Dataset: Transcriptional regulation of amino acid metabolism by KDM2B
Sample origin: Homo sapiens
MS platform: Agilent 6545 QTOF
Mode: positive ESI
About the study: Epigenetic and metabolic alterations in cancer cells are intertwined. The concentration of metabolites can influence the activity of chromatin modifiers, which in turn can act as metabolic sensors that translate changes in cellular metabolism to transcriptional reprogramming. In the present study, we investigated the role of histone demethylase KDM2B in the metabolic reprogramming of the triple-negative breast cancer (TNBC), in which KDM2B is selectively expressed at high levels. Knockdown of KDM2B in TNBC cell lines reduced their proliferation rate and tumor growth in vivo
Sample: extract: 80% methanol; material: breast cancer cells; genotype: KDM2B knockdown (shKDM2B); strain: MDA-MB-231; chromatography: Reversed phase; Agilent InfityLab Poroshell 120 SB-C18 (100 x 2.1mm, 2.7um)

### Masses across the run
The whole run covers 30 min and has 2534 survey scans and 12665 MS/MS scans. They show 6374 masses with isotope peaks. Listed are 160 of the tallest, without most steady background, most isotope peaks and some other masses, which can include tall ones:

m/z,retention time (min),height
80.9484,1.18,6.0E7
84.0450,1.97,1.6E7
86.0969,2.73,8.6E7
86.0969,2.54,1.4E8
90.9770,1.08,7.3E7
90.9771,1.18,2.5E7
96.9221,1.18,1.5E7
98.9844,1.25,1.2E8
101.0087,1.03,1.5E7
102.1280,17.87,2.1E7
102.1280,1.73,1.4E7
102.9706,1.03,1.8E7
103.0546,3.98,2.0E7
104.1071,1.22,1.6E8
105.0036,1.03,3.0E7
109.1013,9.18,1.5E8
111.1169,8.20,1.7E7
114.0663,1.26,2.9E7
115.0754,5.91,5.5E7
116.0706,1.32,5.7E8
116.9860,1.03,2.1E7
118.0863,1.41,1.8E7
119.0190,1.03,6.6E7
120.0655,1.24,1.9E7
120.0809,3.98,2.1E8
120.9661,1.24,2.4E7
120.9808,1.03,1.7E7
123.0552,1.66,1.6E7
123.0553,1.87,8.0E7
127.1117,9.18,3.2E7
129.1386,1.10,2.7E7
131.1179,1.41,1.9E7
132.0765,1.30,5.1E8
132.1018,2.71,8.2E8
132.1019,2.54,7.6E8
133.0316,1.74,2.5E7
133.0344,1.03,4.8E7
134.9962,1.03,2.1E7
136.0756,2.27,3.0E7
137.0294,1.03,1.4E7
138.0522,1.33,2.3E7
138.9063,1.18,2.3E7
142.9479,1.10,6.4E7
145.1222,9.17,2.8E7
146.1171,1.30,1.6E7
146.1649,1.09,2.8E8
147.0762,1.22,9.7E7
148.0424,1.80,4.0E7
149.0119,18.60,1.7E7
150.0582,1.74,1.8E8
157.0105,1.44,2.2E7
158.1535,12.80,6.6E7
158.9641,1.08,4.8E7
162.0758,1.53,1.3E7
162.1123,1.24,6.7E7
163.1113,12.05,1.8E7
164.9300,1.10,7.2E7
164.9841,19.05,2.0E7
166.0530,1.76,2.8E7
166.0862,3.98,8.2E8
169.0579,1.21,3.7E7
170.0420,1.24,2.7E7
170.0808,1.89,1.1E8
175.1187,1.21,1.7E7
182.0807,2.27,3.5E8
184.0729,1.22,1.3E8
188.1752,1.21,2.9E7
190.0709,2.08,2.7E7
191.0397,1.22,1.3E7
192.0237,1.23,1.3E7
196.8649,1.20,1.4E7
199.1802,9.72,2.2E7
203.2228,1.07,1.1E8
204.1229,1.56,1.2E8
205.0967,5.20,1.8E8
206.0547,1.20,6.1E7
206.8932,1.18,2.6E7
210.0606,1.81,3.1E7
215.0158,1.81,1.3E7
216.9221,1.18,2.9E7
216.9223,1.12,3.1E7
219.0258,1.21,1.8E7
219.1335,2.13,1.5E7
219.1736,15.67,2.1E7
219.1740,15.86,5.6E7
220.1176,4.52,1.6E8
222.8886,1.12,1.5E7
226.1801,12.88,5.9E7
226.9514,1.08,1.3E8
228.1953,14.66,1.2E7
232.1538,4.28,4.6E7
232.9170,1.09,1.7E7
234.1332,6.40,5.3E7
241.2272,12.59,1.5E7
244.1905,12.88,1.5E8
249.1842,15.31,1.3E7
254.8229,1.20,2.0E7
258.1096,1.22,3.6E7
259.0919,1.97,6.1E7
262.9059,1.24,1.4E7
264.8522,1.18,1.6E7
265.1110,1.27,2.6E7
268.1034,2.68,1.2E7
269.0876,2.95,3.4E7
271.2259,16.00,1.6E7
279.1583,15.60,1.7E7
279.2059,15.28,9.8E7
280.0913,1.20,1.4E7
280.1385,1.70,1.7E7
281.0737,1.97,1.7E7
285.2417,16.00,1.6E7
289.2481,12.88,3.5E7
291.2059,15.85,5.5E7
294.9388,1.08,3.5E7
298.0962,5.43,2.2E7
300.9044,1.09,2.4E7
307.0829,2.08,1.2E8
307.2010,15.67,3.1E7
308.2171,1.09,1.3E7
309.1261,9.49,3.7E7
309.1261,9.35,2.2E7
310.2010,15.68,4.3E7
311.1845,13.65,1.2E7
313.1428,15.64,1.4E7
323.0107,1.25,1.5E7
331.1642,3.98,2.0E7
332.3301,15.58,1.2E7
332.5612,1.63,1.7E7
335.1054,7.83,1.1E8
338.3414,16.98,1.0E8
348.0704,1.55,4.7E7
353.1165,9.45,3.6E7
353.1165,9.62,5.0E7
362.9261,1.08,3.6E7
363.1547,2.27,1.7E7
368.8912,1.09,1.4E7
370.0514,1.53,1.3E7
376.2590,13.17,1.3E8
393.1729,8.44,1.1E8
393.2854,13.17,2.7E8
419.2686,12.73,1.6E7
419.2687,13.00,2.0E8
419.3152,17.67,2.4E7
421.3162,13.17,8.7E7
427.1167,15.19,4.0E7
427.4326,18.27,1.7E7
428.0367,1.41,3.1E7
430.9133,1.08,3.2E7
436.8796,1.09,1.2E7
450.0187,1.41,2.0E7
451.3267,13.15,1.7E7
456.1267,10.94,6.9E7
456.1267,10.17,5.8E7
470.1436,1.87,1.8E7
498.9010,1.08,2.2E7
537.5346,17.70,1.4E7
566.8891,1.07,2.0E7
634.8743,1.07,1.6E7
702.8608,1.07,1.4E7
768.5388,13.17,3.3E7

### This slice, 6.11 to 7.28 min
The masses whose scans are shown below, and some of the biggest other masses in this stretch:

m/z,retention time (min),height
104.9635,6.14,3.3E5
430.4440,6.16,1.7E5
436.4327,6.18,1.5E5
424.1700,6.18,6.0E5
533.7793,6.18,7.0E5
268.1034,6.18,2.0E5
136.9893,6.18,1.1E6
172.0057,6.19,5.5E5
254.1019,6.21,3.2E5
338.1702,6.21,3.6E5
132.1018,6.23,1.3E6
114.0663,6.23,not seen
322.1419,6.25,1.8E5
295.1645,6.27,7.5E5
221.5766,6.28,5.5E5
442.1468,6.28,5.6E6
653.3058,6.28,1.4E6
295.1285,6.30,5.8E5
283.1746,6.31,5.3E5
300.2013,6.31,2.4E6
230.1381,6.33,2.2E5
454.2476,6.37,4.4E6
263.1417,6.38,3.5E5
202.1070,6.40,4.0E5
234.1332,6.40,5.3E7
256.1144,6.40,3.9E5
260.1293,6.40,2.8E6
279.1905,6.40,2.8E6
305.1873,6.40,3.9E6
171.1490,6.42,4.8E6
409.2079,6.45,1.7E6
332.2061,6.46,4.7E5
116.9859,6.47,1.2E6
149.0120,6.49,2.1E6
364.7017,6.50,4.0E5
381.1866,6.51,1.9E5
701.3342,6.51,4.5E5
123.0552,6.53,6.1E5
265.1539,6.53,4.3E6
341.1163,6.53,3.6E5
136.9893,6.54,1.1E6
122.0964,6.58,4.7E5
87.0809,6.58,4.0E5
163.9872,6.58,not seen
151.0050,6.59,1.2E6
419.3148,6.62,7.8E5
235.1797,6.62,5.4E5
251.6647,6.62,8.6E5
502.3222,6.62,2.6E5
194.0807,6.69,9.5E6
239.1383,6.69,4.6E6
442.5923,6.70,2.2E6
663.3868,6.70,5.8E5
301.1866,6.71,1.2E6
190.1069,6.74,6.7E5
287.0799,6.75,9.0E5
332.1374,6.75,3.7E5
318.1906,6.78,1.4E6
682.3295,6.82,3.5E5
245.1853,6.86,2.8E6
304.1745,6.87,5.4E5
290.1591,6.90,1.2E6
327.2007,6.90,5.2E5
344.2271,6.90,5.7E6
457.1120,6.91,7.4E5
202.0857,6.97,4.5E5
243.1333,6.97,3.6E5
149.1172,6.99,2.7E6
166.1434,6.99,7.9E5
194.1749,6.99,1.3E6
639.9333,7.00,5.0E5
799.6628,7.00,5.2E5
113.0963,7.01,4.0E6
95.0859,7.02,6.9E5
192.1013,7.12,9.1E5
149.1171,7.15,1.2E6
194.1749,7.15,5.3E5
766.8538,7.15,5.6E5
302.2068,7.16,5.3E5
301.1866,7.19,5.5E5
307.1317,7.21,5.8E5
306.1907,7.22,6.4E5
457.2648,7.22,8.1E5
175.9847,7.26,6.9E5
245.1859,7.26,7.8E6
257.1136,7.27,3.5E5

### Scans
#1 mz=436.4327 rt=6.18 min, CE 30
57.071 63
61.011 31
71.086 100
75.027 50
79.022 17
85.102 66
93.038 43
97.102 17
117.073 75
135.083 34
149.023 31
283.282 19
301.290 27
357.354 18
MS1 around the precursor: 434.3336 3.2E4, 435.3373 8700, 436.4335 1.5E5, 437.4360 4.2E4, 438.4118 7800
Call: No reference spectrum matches. No formula scored well. Small ions: 97.102 C7H13+, 85.102 C6H13+, 71.086 C5H11+.

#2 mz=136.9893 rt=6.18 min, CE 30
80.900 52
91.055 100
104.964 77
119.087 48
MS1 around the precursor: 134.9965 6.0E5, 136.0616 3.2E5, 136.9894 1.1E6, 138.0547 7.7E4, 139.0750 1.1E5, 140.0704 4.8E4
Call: Probably not a sample metabolite as such: iron adduct ion, FeC2H9O3+. A better scan would help confirm this. (p = 0.95)

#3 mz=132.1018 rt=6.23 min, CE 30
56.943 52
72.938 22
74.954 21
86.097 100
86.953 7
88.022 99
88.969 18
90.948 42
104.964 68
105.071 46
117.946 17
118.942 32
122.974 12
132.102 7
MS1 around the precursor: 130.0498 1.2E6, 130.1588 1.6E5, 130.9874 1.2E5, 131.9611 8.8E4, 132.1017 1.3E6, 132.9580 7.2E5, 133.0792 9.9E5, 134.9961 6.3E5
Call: Ion formula C6H14NO2+; adduct and structure open. Much of the strong signal is not assigned to this ion.

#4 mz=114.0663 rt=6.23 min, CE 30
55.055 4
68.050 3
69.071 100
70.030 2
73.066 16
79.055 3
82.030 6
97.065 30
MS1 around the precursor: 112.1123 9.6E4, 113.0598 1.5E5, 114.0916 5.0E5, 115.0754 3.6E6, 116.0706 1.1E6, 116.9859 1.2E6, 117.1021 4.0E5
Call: Likely formula C4H7N3O ([M+H]+, ion C4H8N3O+). Much of the strong signal is not assigned to this ion.

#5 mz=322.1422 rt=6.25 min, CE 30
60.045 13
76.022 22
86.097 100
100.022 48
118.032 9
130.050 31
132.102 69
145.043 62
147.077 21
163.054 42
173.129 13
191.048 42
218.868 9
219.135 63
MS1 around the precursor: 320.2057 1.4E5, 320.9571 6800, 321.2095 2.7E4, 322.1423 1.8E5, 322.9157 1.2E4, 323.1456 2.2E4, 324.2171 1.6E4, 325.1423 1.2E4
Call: Likely formula C12H23N3O5S ([M+H]+, ion C12H24N3O5S+). (p = 0.99). Likely class: Polypeptides.
Annotated peaks: 219.135 = C9H19N2O4+; 191.048 = C6H11N2O3S+; 173.129 = C8H17N2O2+; 163.054 = C5H11N2O2S+; 147.077 = C5H11N2O3+; 145.043 = C5H9N2OS+; 132.102 = C6H14NO2+; 130.050 = C5H8NO3+; 118.032 = C4H8NOS+; 100.022 = C4H6NS+; 86.097 = C5H12N+; 76.022 = C2H6NS+; 60.045 = C2H6NO+

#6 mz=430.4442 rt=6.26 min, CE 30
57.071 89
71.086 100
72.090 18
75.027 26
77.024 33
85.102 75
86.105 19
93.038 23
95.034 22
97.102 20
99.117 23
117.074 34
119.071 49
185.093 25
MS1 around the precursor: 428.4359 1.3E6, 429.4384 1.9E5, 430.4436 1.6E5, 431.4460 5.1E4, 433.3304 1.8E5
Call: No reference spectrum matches. No formula scored well. Small ions: 119.071 C5H11O3+, 99.117 C7H15+, 97.102 C7H13+, 85.102 C6H13+, 77.024 C2H5O3+, 71.086 C5H11+.

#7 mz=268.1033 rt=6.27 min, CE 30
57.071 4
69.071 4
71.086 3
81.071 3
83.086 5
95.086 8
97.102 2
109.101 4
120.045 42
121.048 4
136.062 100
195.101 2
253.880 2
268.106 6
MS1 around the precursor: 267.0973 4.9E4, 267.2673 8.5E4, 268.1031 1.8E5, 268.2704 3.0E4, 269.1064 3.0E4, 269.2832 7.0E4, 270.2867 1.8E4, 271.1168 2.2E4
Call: Likely formula C10H13N5O4 ([M+H]+, ion C10H14N5O4+). (p = 0.96).
Annotated peaks: 268.106 = C10H14N5O4+ precursor; 136.062 = C5H6N5+; 120.045 = C7H6NO+; 95.086 = C7H11+; 83.086 = C6H11+

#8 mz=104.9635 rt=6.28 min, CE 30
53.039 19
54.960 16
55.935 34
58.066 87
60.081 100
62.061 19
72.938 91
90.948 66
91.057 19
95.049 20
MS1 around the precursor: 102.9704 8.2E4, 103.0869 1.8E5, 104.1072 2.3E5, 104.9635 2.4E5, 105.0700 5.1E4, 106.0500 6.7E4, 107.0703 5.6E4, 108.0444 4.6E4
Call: Probably not a sample metabolite as such: iron adduct ion, FeCH5O2+. (p = 0.97)

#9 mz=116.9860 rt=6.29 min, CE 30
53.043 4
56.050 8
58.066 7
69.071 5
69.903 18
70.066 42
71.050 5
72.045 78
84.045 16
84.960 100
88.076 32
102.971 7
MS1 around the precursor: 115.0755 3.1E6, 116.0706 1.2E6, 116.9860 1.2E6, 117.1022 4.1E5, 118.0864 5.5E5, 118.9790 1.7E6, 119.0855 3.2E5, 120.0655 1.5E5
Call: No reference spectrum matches. No formula scored well. Precursor loses CH4O to 84.960.

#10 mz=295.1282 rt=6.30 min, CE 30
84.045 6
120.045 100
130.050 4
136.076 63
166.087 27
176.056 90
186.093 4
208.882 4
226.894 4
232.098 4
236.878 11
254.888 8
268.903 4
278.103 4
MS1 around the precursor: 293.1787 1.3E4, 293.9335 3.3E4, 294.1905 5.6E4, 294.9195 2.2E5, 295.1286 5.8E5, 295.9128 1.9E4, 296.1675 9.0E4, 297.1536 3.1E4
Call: Likely formula C14H18N2O5 ([M+H]+, ion C14H19N2O5+). (p = 1.00). Likely class: Carboxylic acids and derivatives.
Ranked candidates for C14H18N2O5 [M+H]+: 0.36 Glutamylphenylalanine, NC(CCC(=O)NC(Cc1ccccc1)C(=O)O)C(=O)O; 0.64 something else
Annotated peaks: 278.103 = C14H16NO5+ loss of NH3; 186.093 = C12H12NO+; 176.056 = C6H10NO5+; 166.087 = C9H12NO2+; 136.076 = C8H10NO+; 130.050 = C5H8NO3+; 120.045 = C7H6NO+; 84.045 = C4H6NO+

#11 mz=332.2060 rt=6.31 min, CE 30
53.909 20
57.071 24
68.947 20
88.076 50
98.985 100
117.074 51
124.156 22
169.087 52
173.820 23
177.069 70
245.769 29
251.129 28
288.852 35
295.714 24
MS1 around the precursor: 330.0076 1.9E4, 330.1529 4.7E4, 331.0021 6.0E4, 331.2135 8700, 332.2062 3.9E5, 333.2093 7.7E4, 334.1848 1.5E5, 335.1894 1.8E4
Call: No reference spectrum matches. No formula scored well. Small ions: 169.087 C9H13O3+, 88.076 C4H10NO+.

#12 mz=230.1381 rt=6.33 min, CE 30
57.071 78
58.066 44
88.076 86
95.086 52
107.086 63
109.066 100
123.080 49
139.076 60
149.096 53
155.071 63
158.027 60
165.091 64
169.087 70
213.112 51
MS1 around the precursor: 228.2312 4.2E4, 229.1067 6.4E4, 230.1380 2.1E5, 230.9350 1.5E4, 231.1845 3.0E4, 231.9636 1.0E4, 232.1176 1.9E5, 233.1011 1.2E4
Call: Ion formula C11H20NO4+; adduct and structure open. (p = 0.99).
Annotated peaks: 169.087 = C9H13O3+ loss of C2H7NO; 165.091 = C10H13O2+; 155.071 = C8H11O3+ loss of C3H9NO; 149.096 = C10H13O+; 139.076 = C8H11O2+ loss of C3H9NO2; 123.080 = C8H11O+; 109.066 = C7H9O+; 107.086 = C8H11+; 95.086 = C7H11+; 57.071 = C4H9+

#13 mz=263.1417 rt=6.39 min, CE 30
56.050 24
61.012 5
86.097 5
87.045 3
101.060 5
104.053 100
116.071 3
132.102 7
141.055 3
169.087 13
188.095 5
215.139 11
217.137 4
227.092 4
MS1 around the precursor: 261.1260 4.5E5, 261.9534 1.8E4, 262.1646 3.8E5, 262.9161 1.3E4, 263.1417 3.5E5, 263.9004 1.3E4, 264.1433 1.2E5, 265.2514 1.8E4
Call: Formula C11H22N2O3S, ion [M+H]+. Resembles Met-Leu (S(C)CCC(N)C(=O)NC(CC(C)C)C(=O)O) but not peak for peak; possibly an isomer.
Annotated peaks: 215.139 = C10H19N2O3+ loss of CH4S; 132.102 = C6H14NO2+; 116.071 = C5H10NO2+; 104.053 = C4H10NS+; 86.097 = C5H12N+; 61.012 = C2H5S+; 56.050 = C3H6N+

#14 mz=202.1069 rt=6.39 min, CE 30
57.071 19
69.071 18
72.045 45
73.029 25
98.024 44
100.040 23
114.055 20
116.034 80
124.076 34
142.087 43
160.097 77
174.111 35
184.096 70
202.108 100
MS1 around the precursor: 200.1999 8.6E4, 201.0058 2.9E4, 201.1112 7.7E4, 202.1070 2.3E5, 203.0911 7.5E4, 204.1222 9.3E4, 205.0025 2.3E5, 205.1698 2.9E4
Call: Ion formula C9H16NO4+; adduct and structure open. (p = 1.00). Likely class: Organooxygen compounds.
Annotated peaks: 202.108 = C9H16NO4+ precursor; 160.097 = C7H14NO3+ loss of C2H2O; 142.087 = C7H12NO2+ loss of C2H4O2; 124.076 = C7H10NO+ loss of C2H6O3; 116.034 = C4H6NO3+ loss of C5H10O; 114.055 = C5H8NO2+ loss of C4H8O2; 100.040 = C4H6NO2+; 98.024 = C4H4NO2+; 73.029 = C3H5O2+; 72.045 = C3H6NO+; 69.071 = C5H9+; 57.071 = C4H9+

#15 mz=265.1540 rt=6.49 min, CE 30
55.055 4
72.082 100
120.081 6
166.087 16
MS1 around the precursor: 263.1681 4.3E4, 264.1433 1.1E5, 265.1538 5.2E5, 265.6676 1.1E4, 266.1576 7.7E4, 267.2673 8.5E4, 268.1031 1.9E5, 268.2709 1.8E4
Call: Likely Valylphenylalanine, CC(C)C(N)C(=O)NC(Cc1ccccc1)C(=O)O or a close isomer (C14H20N2O3, [M+H]+). (p = 0.77). Likely class: Carboxylic acids and derivatives.
Annotated peaks: 166.087 = C9H12NO2+ loss of C5H9NO; 120.081 = C8H10N+; 72.082 = C4H10N+; 55.055 = C4H7+

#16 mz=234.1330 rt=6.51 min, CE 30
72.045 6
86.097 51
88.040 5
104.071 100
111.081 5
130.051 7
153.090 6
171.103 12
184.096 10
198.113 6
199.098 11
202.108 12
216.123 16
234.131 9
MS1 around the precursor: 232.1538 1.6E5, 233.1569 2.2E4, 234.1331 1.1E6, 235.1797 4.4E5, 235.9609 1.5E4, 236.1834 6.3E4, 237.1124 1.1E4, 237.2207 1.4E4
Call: Likely formula C10H19NO5 ([M+H]+, ion C10H20NO5+). (p = 0.99).
Ranked candidates for C10H19NO5 [M+H]+: 0.49 Methyl pantothenate, COC(=O)CCNC(=O)C(O)C(C)(C)CO; 0.06 4-aminobutanoyl (2R)-2,4-dihydroxy-3,3-dimethylbutanoate, CC(C)(CO)C(O)C(=O)OC(=O)CCCN; 0.45 something else
Annotated peaks: 216.123 = C10H18NO4+ loss of H2O; 202.108 = C9H16NO4+ loss of CH4O; 199.098 = C10H15O4+ loss of H2O + NH3; 198.113 = C10H16NO3+ loss of 2 H2O; 171.103 = C9H15O3+ loss of CH5NO2; 130.051 = C5H8NO3+; 111.081 = C7H11O+; 104.071 = C4H10NO2+; 88.040 = C3H6NO2+; 86.097 = C5H12N+; 72.045 = C3H6NO+

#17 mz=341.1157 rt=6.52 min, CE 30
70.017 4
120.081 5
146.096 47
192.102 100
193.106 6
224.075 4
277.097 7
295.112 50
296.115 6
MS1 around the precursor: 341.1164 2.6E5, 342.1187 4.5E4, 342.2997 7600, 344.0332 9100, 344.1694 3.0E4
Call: Likely formula C15H20N2O5S ([M+H]+, ion C15H21N2O5S+). (p = 1.00). Likely class: Carboxylic acids and derivatives.
Ranked candidates for C15H20N2O5S [M+H]+: 0.15 CC(NC(Cc1ccccc1)C(=O)O)C(=O)NC(CS)C(=O)O (in silico); 0.04 CC(NC(Cc1ccccc1)C(=O)NC(CS)C(=O)O)C(=O)O (in silico); 0.81 something else
Annotated peaks: 295.112 = C14H19N2O3S+ loss of CH2O2; 224.075 = C11H14NO2S+; 192.102 = C11H14NO2+; 120.081 = C8H10N+

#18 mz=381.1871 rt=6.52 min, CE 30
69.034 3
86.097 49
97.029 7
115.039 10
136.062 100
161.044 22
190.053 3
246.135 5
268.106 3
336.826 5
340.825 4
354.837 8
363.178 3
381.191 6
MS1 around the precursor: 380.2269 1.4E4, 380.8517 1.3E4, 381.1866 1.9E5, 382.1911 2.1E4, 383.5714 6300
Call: Likely formula C16H24N6O5 ([M+H]+, ion C16H25N6O5+). (p = 0.98). Likely class: Purine nucleosides.
Ranked candidates for C16H24N6O5 [M+H]+: 0.08 CC(C)CC(N)C(=O)OC1C(O)C(CO)OC1n1cnc2c(N)ncnc21; 0.05 CC(C)CC(N)C(=O)OC1C(CO)OC(n2cnc3c(N)ncnc32)C1O (in silico); 0.87 something else
Annotated peaks: 381.191 = C16H25N6O5+ precursor; 161.044 = C6H9O5+; 136.062 = C5H6N5+; 115.039 = C5H7O3+; 97.029 = C5H5O2+; 86.097 = C5H12N+

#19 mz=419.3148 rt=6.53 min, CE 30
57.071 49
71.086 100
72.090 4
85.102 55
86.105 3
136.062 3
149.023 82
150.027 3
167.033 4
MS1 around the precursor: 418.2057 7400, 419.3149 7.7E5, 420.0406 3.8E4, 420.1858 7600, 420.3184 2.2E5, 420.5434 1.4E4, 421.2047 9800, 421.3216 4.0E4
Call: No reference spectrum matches. No formula scored well. Small ions: 85.102 C6H13+, 71.086 C5H11+.

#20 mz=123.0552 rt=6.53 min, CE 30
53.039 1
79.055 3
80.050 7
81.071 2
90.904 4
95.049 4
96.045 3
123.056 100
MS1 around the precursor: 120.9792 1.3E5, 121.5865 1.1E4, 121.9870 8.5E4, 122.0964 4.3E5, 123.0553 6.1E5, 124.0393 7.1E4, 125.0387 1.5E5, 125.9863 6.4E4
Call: Likely Nicotinamide, NC(=O)c1cccnc1 or a close isomer (C6H6N2O, [M+H]+).

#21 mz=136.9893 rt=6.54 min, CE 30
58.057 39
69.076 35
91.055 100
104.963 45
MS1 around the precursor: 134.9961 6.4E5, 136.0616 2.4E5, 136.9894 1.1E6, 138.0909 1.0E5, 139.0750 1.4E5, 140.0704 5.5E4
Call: Probably not a sample metabolite as such: iron adduct ion, FeC2H9O3+. A better scan would help confirm this. (p = 0.93)

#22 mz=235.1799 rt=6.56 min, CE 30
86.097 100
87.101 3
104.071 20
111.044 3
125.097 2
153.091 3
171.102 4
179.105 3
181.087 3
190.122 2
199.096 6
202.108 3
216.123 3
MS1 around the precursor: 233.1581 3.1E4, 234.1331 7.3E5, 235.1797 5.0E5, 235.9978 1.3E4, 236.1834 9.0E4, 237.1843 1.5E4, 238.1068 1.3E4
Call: Likely formula C14H22N2O ([M+H]+, ion C14H23N2O+). (p = 0.99).
Annotated peaks: 86.097 = C5H12N+

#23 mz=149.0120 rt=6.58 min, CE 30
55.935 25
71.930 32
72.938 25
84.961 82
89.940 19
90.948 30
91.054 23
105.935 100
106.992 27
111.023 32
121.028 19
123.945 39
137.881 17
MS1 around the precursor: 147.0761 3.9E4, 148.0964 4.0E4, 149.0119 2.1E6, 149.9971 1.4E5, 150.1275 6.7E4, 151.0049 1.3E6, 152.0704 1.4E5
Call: Reads as inorganic or metal-containing ion. (p = 0.80)

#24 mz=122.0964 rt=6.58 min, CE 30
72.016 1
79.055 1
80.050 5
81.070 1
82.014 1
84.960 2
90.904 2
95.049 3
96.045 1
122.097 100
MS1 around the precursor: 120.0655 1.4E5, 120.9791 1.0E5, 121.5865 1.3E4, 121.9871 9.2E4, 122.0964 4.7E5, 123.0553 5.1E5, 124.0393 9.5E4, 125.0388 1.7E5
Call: Ion formula C8H12N+; adduct and structure open.

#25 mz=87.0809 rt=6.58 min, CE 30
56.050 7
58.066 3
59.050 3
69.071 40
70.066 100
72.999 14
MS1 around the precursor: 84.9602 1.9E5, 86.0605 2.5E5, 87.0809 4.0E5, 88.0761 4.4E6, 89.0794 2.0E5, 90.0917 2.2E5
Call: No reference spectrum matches. No formula scored well. Precursor loses H2O to 69.071. Small ions: 56.050 C3H6N+.

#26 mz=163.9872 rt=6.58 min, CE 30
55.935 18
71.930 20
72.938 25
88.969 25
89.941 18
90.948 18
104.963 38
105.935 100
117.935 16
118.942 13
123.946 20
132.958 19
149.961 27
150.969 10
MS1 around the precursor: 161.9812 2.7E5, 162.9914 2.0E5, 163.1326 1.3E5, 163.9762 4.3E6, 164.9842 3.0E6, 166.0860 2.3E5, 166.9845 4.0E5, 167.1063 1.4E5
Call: Reads as inorganic or metal-containing ion. (p = 0.80)

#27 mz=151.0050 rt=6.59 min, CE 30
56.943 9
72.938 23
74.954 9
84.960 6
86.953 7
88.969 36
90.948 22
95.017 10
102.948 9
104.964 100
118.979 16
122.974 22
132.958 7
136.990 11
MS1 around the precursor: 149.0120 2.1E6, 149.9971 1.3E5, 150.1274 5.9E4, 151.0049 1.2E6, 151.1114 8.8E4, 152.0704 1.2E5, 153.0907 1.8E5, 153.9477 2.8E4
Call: Reads as inorganic or metal-containing ion. (p = 0.80)

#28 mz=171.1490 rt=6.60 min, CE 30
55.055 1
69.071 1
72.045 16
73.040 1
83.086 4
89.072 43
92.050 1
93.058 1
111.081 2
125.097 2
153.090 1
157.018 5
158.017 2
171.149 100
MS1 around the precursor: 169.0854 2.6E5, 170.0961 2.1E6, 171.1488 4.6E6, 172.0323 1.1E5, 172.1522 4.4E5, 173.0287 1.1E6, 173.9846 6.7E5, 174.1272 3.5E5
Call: Tentatively 3-Cyclohexyl-1,1-dimethylurea, CN(C)C(=O)NC1CCCCC1 (C9H18N2O, [M+H]+). (p = 0.65).
Ranked candidates for C9H18N2O [M+H]+: 0.65 3-Cyclohexyl-1,1-dimethylurea, CN(C)C(=O)NC1CCCCC1; 0.35 something else
Annotated peaks: 171.149 = C9H19N2O+ precursor; 111.081 = C7H11O+ loss of C2H8N2; 89.072 = C3H9N2O+ loss of C6H10; 83.086 = C6H11+ loss of C3H8N2O; 72.045 = C3H6NO+ loss of C6H13N

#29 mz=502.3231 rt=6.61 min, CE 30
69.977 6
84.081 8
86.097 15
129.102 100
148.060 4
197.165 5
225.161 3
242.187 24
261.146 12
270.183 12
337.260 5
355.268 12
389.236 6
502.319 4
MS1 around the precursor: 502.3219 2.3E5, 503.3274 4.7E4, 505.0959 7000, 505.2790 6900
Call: Likely formula C23H43N5O7 ([M+H]+, ion C23H44N5O7+). (p = 0.99). Likely class: Polypeptides.
Annotated peaks: 502.319 = C23H44N5O7+ precursor; 270.183 = C13H24N3O3+; 261.146 = C11H21N2O5+; 242.187 = C12H24N3O2+; 197.165 = C11H21N2O+; 129.102 = C6H13N2O+; 86.097 = C5H12N+; 84.081 = C5H10N+

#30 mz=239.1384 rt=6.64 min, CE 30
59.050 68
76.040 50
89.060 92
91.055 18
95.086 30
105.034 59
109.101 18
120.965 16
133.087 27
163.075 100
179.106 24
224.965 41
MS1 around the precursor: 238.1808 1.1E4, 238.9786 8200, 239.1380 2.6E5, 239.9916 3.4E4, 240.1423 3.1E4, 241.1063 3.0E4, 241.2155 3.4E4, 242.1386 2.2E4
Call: Likely formula C12H15NO3 ([M+NH4]+, ion C12H19N2O3+). (p = 0.97).
Ranked candidates for C12H15NO3 [M+NH4]+: 0.36 Carbofuran, CNC(=O)Oc1cccc2c1OC(C)(C)C2; 0.64 something else
Annotated peaks: 163.075 = C10H11O2+ loss of C2H8N2O; 109.101 = C8H13+; 105.034 = C7H5O+; 95.086 = C7H11+; 91.055 = C7H7+; 76.040 = C2H6NO2+; 59.050 = C3H7O+

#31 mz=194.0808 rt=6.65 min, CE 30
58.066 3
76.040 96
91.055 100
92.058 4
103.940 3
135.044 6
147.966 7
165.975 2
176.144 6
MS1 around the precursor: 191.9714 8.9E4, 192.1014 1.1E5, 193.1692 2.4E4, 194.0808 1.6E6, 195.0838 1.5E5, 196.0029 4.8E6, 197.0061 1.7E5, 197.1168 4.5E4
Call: Best structure, with high confidence: Phenylacetylglycine, O=C(O)CNC(=O)Cc1ccccc1 (C10H11NO3, [M+H]+). (p = 0.92).
Ranked candidates for C10H11NO3 [M+H]+: 0.92 Phenylacetylglycine, O=C(O)CNC(=O)Cc1ccccc1; 0.08 something else
Annotated peaks: 135.044 = C8H7O2+ loss of C2H5NO; 91.055 = C7H7+ benzyl/tropylium; 76.040 = C2H6NO2+

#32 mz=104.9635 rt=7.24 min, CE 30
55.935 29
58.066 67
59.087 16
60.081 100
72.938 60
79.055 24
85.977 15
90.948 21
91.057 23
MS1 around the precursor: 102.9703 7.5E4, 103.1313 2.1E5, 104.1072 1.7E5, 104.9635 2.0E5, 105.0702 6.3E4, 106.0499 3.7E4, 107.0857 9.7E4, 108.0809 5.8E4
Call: Probably not a sample metabolite as such: iron adduct ion, FeCH5O2+. A better scan would help confirm this. (p = 0.95)

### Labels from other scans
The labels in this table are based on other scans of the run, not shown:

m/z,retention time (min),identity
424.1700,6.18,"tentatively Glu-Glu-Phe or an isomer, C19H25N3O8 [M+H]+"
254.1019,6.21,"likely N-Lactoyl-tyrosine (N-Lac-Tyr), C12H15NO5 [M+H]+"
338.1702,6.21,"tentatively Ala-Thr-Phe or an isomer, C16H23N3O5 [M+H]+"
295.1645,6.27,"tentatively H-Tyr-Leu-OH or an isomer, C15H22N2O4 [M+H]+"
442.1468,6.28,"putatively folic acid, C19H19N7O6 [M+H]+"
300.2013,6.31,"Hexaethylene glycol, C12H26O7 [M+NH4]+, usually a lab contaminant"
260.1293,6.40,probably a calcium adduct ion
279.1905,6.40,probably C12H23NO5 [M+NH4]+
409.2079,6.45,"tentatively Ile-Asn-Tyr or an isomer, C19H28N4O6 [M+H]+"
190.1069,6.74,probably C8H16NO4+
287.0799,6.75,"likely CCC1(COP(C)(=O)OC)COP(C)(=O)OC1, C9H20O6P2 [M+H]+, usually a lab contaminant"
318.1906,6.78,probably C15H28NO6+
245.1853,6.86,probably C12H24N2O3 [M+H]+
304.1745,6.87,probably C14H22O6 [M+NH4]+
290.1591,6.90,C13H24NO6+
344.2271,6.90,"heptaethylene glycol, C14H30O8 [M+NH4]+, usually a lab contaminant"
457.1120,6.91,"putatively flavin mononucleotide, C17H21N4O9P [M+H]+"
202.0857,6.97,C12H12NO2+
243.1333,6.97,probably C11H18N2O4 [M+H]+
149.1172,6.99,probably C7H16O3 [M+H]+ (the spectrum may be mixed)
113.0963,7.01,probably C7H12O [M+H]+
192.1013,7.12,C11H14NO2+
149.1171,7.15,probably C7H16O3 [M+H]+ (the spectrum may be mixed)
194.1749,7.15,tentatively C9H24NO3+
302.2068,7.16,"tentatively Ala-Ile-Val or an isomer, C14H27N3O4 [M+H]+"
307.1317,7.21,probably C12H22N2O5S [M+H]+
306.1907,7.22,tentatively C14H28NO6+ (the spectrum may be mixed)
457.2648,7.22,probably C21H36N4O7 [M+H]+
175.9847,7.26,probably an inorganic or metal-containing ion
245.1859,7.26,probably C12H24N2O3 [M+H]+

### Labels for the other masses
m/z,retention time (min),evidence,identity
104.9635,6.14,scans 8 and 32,probably an iron adduct ion
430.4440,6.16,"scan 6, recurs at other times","unknown (perhaps background, or a peak's tail)"
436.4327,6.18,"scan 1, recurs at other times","unknown (perhaps background, or a peak's tail)"
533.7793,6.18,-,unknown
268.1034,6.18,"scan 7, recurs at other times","probably C10H13N5O4 [M+H]+ (perhaps background, or a peak's tail)"
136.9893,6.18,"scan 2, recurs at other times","probably an iron adduct ion (perhaps background, or a peak's tail)"
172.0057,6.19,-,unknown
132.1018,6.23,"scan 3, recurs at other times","probably C6H14NO2+ (the spectrum may be mixed) (perhaps background, or a peak's tail)"
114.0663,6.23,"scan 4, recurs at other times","probably C4H7N3O [M+H]+ (the spectrum may be mixed) (not in the survey scan, so doubtful) (perhaps background, or a peak's tail)"
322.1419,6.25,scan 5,probably C12H23N3O5S [M+H]+
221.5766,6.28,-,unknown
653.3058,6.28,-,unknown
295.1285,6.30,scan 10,probably C14H18N2O5 [M+H]+
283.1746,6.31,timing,"probably [M+H]+ of the molecule that gives 300.2013 (Hexaethylene glycol), usually a lab contaminant"
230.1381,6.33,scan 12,C11H20NO4+
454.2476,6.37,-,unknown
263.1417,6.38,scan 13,"tentatively Met-Leu or an isomer, C11H22N2O3S [M+H]+"
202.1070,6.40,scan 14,C9H16NO4+
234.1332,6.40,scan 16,probably C10H19NO5 [M+H]+
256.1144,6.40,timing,probably [M+Na]+ of the molecule that gives 234.1332 (C10H19NO5)
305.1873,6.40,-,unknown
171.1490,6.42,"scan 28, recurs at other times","tentatively 3-Cyclohexyl-1,1-dimethylurea, C9H18N2O [M+H]+ (perhaps background, or a peak's tail)"
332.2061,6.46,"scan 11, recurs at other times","unknown (perhaps background, or a peak's tail)"
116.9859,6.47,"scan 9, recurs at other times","unknown (perhaps background, or a peak's tail)"
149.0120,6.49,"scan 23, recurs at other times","probably an inorganic or metal-containing ion (perhaps background, or a peak's tail)"
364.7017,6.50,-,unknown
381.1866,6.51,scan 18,probably C16H24N6O5 [M+H]+
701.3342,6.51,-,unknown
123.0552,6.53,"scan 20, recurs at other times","likely Nicotinamide or an isomer, C6H6N2O [M+H]+ (perhaps background, or a peak's tail)"
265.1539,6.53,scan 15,"likely Valylphenylalanine or an isomer, C14H20N2O3 [M+H]+"
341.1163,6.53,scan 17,probably C15H20N2O5S [M+H]+
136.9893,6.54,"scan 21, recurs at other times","probably an iron adduct ion (perhaps background, or a peak's tail)"
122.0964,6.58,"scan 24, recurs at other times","probably C8H12N+ (perhaps background, or a peak's tail)"
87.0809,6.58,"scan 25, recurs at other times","unknown (perhaps background, or a peak's tail)"
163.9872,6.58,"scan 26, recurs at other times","probably an inorganic or metal-containing ion (not in the survey scan, so doubtful) (perhaps background, or a peak's tail)"
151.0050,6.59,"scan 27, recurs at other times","probably an inorganic or metal-containing ion (perhaps background, or a peak's tail)"
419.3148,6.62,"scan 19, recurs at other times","unknown (perhaps background, or a peak's tail)"
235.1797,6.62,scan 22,probably C14H22N2O [M+H]+
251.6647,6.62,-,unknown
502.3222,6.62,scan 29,probably C23H43N5O7 [M+H]+
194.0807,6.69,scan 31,"Phenylacetylglycine, C10H11NO3 [M+H]+"
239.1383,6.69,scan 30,probably C12H15NO3 [M+NH4]+
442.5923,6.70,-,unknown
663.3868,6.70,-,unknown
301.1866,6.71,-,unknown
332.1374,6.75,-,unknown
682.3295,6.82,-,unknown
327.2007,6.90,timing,"probably [M+H]+ of the molecule that gives 344.2271 (heptaethylene glycol), usually a lab contaminant"
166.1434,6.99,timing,probably [M+NH4]+ of the molecule that gives 149.1172 (C7H16O3)
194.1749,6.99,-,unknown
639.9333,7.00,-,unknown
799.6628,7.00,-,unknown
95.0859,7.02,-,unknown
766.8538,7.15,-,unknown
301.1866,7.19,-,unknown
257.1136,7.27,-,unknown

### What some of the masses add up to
- At 6.31 min, 2 masses probably come from one molecule, Hexaethylene glycol (C12H26O7), usually a lab contaminant: 300.2013 [M+NH4]+ and 283.1746 [M+H]+.
- At 6.40 min, 2 masses probably come from one molecule, C10H19NO5: 234.1332 [M+H]+ and 256.1144 [M+Na]+.
- At 6.90 min, 2 masses probably come from one molecule, heptaethylene glycol (C14H30O8), usually a lab contaminant: 344.2271 [M+NH4]+ and 327.2007 [M+H]+.
- At 6.99 min, 2 masses probably come from one molecule, C7H16O3: 149.1172 [M+H]+ and 166.1434 [M+NH4]+.